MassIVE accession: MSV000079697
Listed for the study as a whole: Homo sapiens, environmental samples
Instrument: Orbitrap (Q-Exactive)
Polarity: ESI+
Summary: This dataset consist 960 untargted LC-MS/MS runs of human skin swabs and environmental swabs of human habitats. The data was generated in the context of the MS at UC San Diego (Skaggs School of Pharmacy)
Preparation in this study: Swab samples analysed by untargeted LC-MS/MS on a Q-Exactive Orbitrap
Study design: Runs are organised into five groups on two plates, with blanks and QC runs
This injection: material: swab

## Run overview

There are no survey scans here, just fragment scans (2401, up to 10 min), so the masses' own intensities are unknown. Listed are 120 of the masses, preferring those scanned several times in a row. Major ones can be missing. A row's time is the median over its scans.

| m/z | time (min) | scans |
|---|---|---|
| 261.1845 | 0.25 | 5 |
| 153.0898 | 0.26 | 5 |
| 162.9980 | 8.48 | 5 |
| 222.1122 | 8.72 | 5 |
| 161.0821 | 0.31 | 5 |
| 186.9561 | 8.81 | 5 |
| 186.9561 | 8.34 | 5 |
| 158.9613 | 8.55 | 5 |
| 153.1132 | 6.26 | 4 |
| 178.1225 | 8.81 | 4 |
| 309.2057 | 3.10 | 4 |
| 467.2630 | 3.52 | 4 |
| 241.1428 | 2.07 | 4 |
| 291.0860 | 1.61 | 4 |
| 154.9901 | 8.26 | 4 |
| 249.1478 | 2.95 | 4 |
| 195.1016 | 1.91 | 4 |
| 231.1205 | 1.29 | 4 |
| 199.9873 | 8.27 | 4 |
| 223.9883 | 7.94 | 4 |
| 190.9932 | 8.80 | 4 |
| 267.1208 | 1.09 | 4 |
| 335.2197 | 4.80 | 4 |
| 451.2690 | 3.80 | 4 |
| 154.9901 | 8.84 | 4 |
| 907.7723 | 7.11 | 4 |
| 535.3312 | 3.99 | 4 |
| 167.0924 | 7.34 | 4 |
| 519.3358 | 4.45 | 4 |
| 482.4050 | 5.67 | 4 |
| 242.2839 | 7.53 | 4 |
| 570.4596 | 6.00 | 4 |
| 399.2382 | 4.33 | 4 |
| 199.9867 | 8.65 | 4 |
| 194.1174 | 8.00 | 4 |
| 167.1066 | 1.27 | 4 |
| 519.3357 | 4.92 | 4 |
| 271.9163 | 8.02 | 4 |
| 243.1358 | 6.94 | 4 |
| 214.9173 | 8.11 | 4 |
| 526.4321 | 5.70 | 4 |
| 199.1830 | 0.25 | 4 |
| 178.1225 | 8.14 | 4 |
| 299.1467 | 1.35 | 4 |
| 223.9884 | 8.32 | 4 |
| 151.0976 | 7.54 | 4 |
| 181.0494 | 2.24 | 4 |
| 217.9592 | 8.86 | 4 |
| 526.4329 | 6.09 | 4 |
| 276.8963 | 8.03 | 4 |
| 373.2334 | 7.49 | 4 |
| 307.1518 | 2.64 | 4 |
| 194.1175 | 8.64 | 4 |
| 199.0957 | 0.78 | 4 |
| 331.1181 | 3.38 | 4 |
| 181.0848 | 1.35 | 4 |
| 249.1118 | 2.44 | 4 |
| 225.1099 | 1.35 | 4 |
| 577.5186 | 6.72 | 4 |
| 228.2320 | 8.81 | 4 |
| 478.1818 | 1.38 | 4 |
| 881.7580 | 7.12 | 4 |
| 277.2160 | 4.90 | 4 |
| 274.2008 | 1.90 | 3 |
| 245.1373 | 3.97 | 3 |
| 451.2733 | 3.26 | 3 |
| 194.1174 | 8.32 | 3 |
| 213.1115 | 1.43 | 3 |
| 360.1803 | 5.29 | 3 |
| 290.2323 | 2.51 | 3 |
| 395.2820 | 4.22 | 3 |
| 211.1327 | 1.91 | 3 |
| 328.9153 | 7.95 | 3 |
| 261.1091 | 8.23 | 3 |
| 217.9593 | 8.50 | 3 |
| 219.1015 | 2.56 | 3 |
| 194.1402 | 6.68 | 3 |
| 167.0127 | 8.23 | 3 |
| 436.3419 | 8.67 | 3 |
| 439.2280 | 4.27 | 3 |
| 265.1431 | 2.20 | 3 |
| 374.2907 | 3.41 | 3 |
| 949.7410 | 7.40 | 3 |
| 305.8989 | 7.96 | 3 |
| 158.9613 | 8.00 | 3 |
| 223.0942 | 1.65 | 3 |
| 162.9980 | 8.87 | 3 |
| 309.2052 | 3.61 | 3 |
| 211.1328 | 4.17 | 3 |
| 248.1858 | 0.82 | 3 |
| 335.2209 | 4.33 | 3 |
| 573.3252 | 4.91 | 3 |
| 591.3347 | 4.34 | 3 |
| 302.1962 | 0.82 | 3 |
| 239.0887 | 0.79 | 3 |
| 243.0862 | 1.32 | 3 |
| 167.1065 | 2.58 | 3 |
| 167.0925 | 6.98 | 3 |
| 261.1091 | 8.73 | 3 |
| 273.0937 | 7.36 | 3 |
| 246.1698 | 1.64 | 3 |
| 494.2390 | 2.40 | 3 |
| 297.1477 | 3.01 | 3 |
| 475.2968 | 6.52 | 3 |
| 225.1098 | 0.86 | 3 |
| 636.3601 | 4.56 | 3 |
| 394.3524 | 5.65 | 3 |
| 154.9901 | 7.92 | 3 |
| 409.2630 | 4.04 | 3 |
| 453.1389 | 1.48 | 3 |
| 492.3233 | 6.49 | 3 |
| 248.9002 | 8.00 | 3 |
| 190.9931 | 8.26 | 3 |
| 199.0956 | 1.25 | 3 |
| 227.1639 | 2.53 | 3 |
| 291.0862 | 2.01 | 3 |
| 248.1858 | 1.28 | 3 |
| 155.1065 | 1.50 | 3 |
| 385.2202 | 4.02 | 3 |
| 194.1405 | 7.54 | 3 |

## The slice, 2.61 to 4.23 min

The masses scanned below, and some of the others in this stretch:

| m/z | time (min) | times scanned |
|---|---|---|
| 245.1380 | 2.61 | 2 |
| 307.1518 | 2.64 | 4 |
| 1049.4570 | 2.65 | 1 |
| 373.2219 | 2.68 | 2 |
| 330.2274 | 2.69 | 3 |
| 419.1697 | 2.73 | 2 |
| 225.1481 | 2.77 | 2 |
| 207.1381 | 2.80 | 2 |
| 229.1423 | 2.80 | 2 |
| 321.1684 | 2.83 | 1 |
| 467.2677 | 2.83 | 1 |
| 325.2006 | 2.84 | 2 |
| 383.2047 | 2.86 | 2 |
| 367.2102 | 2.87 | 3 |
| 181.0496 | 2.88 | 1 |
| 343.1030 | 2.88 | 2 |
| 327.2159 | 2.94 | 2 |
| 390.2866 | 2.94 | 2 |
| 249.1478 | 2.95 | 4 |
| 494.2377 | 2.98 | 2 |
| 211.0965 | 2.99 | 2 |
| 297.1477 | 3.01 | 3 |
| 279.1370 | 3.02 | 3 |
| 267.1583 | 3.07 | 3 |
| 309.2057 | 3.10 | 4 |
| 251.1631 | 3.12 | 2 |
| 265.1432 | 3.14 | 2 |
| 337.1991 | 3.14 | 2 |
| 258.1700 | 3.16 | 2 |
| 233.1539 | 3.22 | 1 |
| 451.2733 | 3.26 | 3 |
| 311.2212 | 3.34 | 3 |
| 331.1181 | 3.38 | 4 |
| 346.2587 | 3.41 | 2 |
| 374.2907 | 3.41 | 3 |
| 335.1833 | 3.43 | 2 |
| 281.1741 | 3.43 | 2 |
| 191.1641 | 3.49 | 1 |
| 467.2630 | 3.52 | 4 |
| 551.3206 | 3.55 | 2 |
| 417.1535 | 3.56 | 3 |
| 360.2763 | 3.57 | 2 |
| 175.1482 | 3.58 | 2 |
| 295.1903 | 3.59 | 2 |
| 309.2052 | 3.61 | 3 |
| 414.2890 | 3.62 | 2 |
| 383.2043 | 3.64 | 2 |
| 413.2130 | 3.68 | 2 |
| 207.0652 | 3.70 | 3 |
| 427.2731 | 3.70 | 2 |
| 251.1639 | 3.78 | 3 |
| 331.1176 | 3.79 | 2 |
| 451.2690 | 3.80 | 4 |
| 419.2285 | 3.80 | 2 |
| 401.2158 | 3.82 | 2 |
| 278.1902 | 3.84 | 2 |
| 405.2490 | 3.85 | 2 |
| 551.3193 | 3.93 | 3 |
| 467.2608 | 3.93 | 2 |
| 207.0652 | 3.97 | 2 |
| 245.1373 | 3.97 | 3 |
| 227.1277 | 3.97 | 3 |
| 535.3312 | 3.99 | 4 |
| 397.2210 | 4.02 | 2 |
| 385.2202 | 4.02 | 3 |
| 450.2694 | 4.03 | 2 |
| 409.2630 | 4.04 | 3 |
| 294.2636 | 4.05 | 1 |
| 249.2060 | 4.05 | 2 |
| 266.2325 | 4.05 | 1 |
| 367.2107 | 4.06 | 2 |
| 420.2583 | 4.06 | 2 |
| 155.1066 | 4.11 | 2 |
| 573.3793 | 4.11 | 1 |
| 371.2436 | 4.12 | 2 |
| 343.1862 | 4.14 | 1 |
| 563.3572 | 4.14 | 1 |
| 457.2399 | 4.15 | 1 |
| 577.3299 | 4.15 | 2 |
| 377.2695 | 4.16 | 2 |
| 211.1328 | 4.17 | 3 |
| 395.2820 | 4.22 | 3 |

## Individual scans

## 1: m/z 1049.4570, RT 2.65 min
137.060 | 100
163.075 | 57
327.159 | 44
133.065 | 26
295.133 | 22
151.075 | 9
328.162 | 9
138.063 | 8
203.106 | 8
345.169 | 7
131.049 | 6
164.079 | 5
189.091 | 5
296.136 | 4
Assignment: Tentative composition C52H73O22+. (p = 0.89).
Peak assignments:
- 345.169 C20H25O5+
- 327.159 C20H23O4+
- 295.133 C19H19O3+
- 203.106 C13H15O2+
- 189.091 C12H13O2+
- 163.075 C10H11O2+
- 151.075 C9H11O2+
- 137.060 C8H9O2+
- 133.065 C9H9O+
- 131.049 C9H7O+

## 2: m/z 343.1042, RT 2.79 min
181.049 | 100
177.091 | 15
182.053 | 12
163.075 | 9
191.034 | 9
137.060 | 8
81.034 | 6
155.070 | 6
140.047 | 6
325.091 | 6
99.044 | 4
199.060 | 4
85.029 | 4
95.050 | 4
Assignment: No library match. Candidate ion formulas, none certain: C14H20N2O6P+, score 0.41. Low-mass fragments fit 81.034 C5H5O+.

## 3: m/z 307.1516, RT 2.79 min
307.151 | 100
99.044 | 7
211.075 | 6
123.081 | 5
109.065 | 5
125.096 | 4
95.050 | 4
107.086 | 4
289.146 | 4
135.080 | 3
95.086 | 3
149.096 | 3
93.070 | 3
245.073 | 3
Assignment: Likely formula C15H24O5 ([M+Na]+, ion C15H24NaO5+). (p = 0.86).
Peak assignments:
- 307.151 precursor
- 109.065 C7H9O+
- 107.086 C8H11+
- 99.044 C5H7O2+
- 95.086 C7H11+
- 95.050 C6H7O+
- 93.070 C7H9+

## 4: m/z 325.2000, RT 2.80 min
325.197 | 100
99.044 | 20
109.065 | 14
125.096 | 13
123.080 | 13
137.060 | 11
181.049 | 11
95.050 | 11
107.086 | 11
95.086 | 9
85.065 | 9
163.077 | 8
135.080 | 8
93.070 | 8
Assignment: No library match. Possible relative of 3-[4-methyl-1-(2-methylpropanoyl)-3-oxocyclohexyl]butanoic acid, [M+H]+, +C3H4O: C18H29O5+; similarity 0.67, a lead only. Candidate ion formulas, none certain: C18H29O5+, score 0.81. If C18H29O5+: fragments: 181.049 C9H9O4+, 137.060 C8H9O2+, 109.065 C7H9O+, 107.086 C8H11+, 99.044 C5H7O2+, 95.086 C7H11+, 95.050 C6H7O+, 93.070 C7H9+, 85.065 C5H9O+.

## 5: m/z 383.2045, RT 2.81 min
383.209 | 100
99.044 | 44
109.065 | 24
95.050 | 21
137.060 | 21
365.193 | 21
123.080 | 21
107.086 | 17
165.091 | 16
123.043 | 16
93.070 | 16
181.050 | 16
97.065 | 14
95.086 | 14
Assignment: Tentative composition C20H31O7+. (p = 0.74).
Peak assignments:
- 383.209 precursor
- 181.050 C9H9O4+
- 165.091 C10H13O2+
- 137.060 C8H9O2+
- 109.065 C7H9O+
- 107.086 C8H11+
- 99.044 C5H7O2+
- 97.065 C6H9O+
- 95.086 C7H11+
- 95.050 C6H7O+
- 93.070 C7H9+

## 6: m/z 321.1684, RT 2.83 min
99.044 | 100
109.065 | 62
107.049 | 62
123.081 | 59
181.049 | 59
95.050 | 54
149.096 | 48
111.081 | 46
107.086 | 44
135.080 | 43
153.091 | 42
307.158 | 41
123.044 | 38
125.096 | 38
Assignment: Tentative composition C18H25O5+. Possibly formed in the source. (p = 0.63).
Peak assignments:
- 181.049 C9H9O4+
- 153.091 C9H13O2+
- 123.044 C7H7O2+
- 111.081 C7H11O+
- 109.065 C7H9O+
- 107.086 C8H11+
- 107.049 C7H7O+
- 99.044 C5H7O2+
- 95.050 C6H7O+

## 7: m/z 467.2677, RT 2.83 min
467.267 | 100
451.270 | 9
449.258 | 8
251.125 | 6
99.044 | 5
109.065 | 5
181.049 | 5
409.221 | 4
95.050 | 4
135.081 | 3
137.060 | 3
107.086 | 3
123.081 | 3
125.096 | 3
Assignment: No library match. No formula scored well. Losses from the precursor: H2O to 449.258. Low-mass fragments fit 109.065 C7H9O+, 107.086 C8H11+, 99.044 C5H7O2+, 95.050 C6H7O+.

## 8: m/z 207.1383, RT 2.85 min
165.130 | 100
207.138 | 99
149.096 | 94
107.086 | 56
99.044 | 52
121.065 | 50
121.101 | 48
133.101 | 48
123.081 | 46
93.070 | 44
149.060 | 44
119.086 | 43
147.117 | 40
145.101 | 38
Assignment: Ion formula C13H19O2+; adduct and structure open. (p = 0.99).
Peak assignments:
- 207.138 precursor
- 149.060 C9H9O2+
- 147.117 C11H15+
- 145.101 C11H13+
- 121.065 C8H9O+
- 119.086 C9H11+
- 107.086 C8H11+
- 99.044 C5H7O2+
- 93.070 C7H9+

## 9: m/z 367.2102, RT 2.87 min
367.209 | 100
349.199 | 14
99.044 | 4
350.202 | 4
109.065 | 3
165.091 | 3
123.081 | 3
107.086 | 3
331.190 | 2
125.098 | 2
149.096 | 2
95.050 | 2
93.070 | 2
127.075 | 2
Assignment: Tentative composition C18H32NaO6+. (p = 0.77).
Peak assignments:
- 367.209 precursor
- 349.199 C18H30NaO5+
- 165.091 C10H13O2+
- 127.075 C7H11O2+
- 109.065 C7H9O+
- 107.086 C8H11+
- 99.044 C5H7O2+
- 95.050 C6H7O+
- 93.070 C7H9+

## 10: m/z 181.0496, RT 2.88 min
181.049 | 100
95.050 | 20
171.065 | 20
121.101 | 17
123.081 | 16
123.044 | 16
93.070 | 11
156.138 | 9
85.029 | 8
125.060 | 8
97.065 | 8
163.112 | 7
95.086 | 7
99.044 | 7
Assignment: Likely Syringic acid, COc1cc(C(=O)O)cc(OC)c1O or a close isomer (C9H10O5, [M+H-H2O]+).

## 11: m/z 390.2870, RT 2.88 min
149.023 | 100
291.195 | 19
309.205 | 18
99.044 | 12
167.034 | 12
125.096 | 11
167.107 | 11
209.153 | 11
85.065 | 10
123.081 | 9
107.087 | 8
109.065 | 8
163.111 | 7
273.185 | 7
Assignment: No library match. No formula scored well. Low-mass fragments fit 109.065 C7H9O+, 99.044 C5H7O2+, 85.065 C5H9O+.

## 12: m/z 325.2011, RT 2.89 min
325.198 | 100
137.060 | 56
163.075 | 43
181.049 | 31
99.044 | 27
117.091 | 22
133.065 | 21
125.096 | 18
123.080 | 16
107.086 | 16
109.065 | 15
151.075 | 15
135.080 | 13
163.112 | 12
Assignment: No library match. Candidate ion formulas, none certain: C18H29O5+, score 0.88. If C18H29O5+: fragments: 181.049 C9H9O4+, 163.112 C11H15O+, 163.075 C10H11O2+, 151.075 C9H11O2+, 137.060 C8H9O2+, 133.065 C9H9O+, 117.091 C6H13O2+, 109.065 C7H9O+, 107.086 C8H11+, 99.044 C5H7O2+.

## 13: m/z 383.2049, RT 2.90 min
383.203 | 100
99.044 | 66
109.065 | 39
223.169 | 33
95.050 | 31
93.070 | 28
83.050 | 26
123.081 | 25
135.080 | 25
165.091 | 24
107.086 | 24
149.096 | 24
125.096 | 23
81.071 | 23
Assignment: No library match. Candidate ion formulas, none certain: C20H31O7+, score 0.74. If C20H31O7+: fragments: 223.169 C14H23O2+, 165.091 C10H13O2+, 109.065 C7H9O+, 107.086 C8H11+, 99.044 C5H7O2+, 95.050 C6H7O+, 93.070 C7H9+, 83.050 C5H7O+, 81.071 C6H9+.

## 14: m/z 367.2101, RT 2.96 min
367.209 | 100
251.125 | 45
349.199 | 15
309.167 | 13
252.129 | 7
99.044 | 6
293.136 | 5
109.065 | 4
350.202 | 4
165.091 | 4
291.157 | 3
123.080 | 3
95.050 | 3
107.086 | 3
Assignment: Probably not a sample metabolite as such: magnesium adduct ion, MgC16H36O5Cl+. (p = 0.67)

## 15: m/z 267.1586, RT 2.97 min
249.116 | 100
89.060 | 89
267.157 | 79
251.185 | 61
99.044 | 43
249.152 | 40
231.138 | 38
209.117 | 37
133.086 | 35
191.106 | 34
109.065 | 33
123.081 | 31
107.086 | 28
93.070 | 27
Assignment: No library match. No formula scored well. Losses from the precursor: 2 H2O to 231.138. Low-mass fragments fit 109.065 C7H9O+, 107.086 C8H11+, 99.044 C5H7O2+, 93.070 C7H9+, 89.060 C4H9O2+.

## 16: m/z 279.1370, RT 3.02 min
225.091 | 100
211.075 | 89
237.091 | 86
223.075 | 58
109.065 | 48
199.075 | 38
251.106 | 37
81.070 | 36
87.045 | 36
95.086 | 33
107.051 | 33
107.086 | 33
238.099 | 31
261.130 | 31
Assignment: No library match. Candidate ion formulas, none certain: C19H19O2+, score 0.80. If C19H19O2+: assigned product ions: 251.106 C17H15O2+, 237.091 C16H13O2+, 225.091 C15H13O2+, 223.075 C15H11O2+, 211.075 C14H11O2+, 199.075 C13H11O2+, 109.065 C7H9O+, 107.086 C8H11+, 95.086 C7H11+, 87.045 C4H7O2+, 81.070 C6H9+. Losses from the precursor: C2H4 to 251.106, C3H6 to 237.091, C4H8 to 223.075, C5H8 to 211.075.

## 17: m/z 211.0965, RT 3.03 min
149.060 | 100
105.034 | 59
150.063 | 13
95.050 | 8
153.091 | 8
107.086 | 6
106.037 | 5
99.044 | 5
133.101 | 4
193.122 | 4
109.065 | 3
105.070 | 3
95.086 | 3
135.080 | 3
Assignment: [M+H]+ of C11H14O4, probably 2-(2-Hydroxyethoxy)ethyl benzoate, O=C(OCCOCCO)c1ccccc1. (p = 0.73). Class: Benzene and substituted derivatives.
Peak assignments:
- 153.091 C9H13O2+
- 149.060 C9H9O2+
- 107.086 C8H11+
- 105.034 C7H5O+ benzoyl
- 99.044 C5H7O2+
- 95.050 C6H7O+
Possible structures for C11H14O4 [M+H]+ (probability):
- 2-(2-Hydroxyethoxy)ethyl benzoate, O=C(OCCOCCO)c1ccccc1 0.73
- something else 0.27

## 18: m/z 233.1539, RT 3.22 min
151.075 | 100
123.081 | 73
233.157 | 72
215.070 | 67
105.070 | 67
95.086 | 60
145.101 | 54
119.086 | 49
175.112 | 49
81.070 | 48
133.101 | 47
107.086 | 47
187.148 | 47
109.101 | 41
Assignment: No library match. No formula scored well. Losses from the precursor: CH2O2 to 187.148. Low-mass fragments fit 145.101 C11H13+, 119.086 C9H11+, 109.101 C8H13+, 107.086 C8H11+, 105.070 C8H9+, 95.086 C7H11+, 81.070 C6H9+.

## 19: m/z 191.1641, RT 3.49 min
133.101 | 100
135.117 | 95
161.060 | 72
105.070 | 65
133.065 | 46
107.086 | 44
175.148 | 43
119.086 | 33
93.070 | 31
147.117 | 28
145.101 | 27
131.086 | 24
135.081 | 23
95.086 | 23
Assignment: Tentative composition C10H23O3+. The call may need more than this one scan. Much of the strong signal is not assigned to this ion.

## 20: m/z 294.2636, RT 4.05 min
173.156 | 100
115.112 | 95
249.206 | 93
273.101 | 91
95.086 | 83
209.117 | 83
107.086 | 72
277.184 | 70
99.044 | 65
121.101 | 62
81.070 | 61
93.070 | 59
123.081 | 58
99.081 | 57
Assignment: Tentative composition C15H36NO4+. The call may need more than this one scan. (p = 0.63).
Peak assignments:
- 249.206 C13H29O4+
- 115.112 C7H15O+
- 107.086 C8H11+
- 99.081 C6H11O+
- 99.044 C5H7O2+
- 95.086 C7H11+
- 93.070 C7H9+
- 81.070 C6H9+
Possible structures for C15H32O4 [M+NH4]+ (probability):
- 2-[2-(2-nonoxyethoxy)ethoxy]ethanol, CCCCCCCCCOCCOCCOCCO 0.21
- 2-[2-[2-(7-methyloctoxy)ethoxy]ethoxy]ethanol, CC(C)CCCCCCOCCOCCOCCO 0.03
- something else 0.76

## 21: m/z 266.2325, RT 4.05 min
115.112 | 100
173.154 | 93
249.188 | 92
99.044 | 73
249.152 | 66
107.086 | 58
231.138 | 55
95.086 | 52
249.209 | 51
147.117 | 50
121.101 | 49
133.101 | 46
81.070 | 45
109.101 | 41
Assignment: Tentative composition C13H32NO4+. This scan alone may not settle the call. (p = 0.79).
Peak assignments:
- 173.154 C10H21O2+
- 115.112 C7H15O+
- 109.101 C8H13+
- 107.086 C8H11+
- 99.044 C5H7O2+
- 95.086 C7H11+
- 81.070 C6H9+
Possible structures for C13H28O4 [M+NH4]+ (probability):
- Tri(propylene glycol) butyl ether, CCCCOCC(C)OCC(C)OCC(C)O 0.15
- something else 0.85

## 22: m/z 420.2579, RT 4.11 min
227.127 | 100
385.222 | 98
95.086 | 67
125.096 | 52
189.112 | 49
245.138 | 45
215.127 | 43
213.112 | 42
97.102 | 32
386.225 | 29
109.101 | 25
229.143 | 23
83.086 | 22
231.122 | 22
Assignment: Tentative composition C20H38NO8+.
Peak assignments:
- 385.222 C20H33O7+
- 245.138 C12H21O5+
- 231.122 C11H19O5+
- 229.143 C12H21O4+
- 227.127 C12H19O4+
- 215.127 C11H19O4+
- 213.112 C11H17O4+
- 189.112 C9H17O4+
- 109.101 C8H13+
- 97.102 C7H13+
- 95.086 C7H11+
- 83.086 C6H11+

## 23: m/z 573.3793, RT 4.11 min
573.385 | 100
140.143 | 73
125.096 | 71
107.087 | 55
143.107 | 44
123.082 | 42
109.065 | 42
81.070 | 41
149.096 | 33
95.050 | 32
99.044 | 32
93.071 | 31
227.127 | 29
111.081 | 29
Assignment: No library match. No formula scored well. Low-mass fragments fit 140.143 C9H18N+, 111.081 C7H11O+, 109.065 C7H9O+, 99.044 C5H7O2+, 95.050 C6H7O+, 81.070 C6H9+.

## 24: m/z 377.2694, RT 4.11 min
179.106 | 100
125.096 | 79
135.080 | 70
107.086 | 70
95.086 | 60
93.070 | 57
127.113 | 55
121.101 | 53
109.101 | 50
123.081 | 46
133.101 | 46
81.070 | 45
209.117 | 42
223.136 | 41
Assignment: Tentative composition C23H37O4+. This scan alone may not settle the call. (p = 0.68).
Peak assignments:
- 209.117 C12H17O3+
- 179.106 C11H15O2+
- 109.101 C8H13+
- 107.086 C8H11+
- 95.086 C7H11+
- 93.070 C7H9+
- 81.070 C6H9+

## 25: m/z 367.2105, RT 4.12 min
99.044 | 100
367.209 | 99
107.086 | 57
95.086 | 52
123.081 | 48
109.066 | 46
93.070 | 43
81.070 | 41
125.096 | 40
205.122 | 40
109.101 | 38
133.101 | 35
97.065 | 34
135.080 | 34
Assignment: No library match. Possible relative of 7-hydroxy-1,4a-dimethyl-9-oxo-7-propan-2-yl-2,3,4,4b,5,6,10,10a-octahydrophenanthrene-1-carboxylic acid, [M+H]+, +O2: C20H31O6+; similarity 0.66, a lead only. Candidate ion formulas, none certain: C20H31O6+, score 0.67. If C20H31O6+: assigned product ions: 205.122 C13H17O2+, 109.101 C8H13+, 107.086 C8H11+, 99.044 C5H7O2+, 97.065 C6H9O+, 95.086 C7H11+, 93.070 C7H9+, 81.070 C6H9+.

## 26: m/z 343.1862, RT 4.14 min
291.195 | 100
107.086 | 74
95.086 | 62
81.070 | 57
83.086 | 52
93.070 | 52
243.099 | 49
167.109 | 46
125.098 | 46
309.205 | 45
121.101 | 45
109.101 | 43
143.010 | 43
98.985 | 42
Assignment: Tentative composition C14H32O7P+. This ion alone may not settle the call. (p = 0.68).
Peak assignments:
- 243.099 C8H20O6P+
- 143.010 C2H8O5P+
- 109.101 C8H13+
- 107.086 C8H11+
- 98.985 H4O4P+
- 95.086 C7H11+
- 93.070 C7H9+
- 83.086 C6H11+
- 81.070 C6H9+

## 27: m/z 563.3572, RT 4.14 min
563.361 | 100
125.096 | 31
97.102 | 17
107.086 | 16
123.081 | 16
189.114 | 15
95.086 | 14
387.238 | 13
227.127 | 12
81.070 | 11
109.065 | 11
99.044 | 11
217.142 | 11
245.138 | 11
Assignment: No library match. Candidate ion formulas, none certain: C32H51O8+, score 0.82. If C32H51O8+: peaks explained: 387.238 C20H35O7+, 245.138 C12H21O5+, 227.127 C12H19O4+, 109.065 C7H9O+, 107.086 C8H11+, 99.044 C5H7O2+, 97.102 C7H13+, 95.086 C7H11+, 81.070 C6H9+.

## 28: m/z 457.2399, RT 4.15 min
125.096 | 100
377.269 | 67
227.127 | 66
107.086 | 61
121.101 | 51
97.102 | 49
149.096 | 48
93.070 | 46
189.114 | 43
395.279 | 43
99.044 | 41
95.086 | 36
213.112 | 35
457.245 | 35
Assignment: Tentative composition C23H37O9+. This ion alone may not settle the call. (p = 0.61).
Peak assignments:
- 457.245 precursor
- 227.127 C12H19O4+
- 213.112 C11H17O4+
- 107.086 C8H11+
- 99.044 C5H7O2+
- 97.102 C7H13+
- 95.086 C7H11+
- 93.070 C7H9+

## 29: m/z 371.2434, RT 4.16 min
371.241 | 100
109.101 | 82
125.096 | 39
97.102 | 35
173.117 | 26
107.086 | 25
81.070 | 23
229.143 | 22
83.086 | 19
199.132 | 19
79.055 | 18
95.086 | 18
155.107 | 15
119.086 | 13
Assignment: Tentative composition C20H35O6+. This scan alone may not settle the call. (p = 0.69).
Peak assignments:
- 371.241 precursor
- 229.143 C12H21O4+
- 199.132 C11H19O3+
- 173.117 C9H17O3+
- 155.107 C9H15O2+
- 119.086 C9H11+
- 109.101 C8H13+
- 107.086 C8H11+
- 97.102 C7H13+
- 95.086 C7H11+
- 83.086 C6H11+
- 81.070 C6H9+
- 79.055 C6H7+

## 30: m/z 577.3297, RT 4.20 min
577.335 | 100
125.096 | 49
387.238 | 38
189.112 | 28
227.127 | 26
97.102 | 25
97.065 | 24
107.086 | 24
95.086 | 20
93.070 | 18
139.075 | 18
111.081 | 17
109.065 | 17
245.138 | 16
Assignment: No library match. Candidate ion formulas, none certain: C31H49N2O6S+, score 0.22. Low-mass fragments fit 111.081 C7H11O+, 109.065 C7H9O+, 107.086 C8H11+, 97.102 C7H13+, 97.065 C6H9O+, 95.086 C7H11+, 93.070 C7H9+.

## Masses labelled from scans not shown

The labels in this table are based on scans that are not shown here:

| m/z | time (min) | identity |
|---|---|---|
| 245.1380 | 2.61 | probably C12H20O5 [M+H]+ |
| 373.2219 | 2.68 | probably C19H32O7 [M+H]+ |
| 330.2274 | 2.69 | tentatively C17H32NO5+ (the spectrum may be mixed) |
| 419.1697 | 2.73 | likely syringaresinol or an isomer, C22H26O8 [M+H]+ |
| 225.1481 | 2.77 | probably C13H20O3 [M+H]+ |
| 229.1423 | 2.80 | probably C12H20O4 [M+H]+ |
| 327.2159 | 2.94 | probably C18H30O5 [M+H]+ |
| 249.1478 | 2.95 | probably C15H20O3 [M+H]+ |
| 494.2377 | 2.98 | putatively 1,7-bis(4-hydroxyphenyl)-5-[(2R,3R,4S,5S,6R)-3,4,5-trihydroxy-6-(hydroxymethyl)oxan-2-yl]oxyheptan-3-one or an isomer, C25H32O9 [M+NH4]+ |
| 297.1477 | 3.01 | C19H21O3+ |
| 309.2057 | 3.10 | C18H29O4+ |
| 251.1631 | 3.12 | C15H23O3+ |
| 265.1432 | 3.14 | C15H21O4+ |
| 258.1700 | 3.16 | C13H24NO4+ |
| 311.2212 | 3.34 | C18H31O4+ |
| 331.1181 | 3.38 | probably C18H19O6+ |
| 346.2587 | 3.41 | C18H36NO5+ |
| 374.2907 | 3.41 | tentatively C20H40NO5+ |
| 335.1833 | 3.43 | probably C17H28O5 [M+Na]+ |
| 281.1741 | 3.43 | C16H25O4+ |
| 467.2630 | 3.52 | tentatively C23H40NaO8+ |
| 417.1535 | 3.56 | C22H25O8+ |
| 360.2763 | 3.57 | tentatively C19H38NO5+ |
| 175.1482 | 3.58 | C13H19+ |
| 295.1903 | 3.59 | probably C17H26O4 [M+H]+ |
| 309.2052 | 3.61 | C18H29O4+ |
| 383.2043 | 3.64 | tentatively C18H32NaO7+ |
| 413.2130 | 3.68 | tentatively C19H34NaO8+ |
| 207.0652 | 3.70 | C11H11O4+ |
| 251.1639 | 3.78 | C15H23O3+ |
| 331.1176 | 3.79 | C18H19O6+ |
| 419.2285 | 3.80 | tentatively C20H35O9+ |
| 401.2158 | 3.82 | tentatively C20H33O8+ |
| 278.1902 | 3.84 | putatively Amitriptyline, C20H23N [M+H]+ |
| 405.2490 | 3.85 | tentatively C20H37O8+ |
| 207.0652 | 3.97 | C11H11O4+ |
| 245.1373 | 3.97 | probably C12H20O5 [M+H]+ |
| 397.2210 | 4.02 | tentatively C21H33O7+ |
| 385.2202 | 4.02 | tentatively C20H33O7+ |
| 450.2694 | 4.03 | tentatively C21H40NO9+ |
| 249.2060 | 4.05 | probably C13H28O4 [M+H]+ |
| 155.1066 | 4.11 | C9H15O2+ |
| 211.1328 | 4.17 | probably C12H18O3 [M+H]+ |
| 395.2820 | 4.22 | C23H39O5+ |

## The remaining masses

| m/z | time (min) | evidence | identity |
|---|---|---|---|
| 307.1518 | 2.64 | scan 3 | probably C15H24O5 [M+Na]+ |
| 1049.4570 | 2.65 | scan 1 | tentatively C52H73O22+ |
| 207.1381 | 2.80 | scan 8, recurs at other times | C13H19O2+ (perhaps background, or a peak's tail) |
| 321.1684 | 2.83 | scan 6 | tentatively C18H25O5+ |
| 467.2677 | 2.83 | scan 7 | unknown |
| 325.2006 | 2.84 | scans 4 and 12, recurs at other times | unknown (perhaps background, or a peak's tail) |
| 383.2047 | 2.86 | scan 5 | tentatively C20H31O7+ |
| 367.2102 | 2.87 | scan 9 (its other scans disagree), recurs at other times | tentatively C18H32NaO6+ (perhaps background, or a peak's tail) |
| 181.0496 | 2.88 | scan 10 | likely Syringic acid or an isomer, C9H10O5 [M+H-H2O]+ |
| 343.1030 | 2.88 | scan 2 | unknown |
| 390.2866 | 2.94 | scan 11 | unknown |
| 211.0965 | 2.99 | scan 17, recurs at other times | likely 2-(2-Hydroxyethoxy)ethyl benzoate, C11H14O4 [M+H]+, usually a lab contaminant (perhaps background, or a peak's tail) |
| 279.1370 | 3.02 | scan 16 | unknown |
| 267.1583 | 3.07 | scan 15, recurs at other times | unknown (perhaps background, or a peak's tail) |
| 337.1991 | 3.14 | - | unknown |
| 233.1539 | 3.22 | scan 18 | unknown |
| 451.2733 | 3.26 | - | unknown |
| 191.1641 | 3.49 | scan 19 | tentatively C10H23O3+ (the spectrum may be mixed) |
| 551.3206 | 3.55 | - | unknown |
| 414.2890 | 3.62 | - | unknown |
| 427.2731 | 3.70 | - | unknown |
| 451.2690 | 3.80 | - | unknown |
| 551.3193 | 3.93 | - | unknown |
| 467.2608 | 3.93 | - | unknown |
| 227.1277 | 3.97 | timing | probably [M+H-H2O]+ of the molecule that gives 245.1373 (C12H20O5) |
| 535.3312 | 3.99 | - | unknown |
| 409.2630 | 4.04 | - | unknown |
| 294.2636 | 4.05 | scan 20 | tentatively C15H36NO4+ |
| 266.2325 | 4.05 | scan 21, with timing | probably [M+NH4]+ of the molecule that gives 249.2060 (C13H28O4) |
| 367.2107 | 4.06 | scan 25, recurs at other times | unknown (perhaps background, or a peak's tail) |
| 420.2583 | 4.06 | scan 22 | tentatively C20H38NO8+ |
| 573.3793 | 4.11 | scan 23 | unknown |
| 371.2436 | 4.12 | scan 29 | tentatively C20H35O6+ |
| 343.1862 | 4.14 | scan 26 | tentatively C14H32O7P+ |
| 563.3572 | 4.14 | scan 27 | unknown |
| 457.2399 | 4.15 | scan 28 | tentatively C23H37O9+ |
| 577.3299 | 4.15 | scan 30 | unknown |
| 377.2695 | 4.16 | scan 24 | tentatively C23H37O4+ |

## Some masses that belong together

- At 3.97 min, 2 masses probably come from one molecule, C12H20O5: 245.1373 [M+H]+ and 227.1277 [M+H-H2O]+.
- At 4.05 min, 2 masses probably come from one molecule, C13H28O4: 249.2060 [M+H]+ and 266.2325 [M+NH4]+.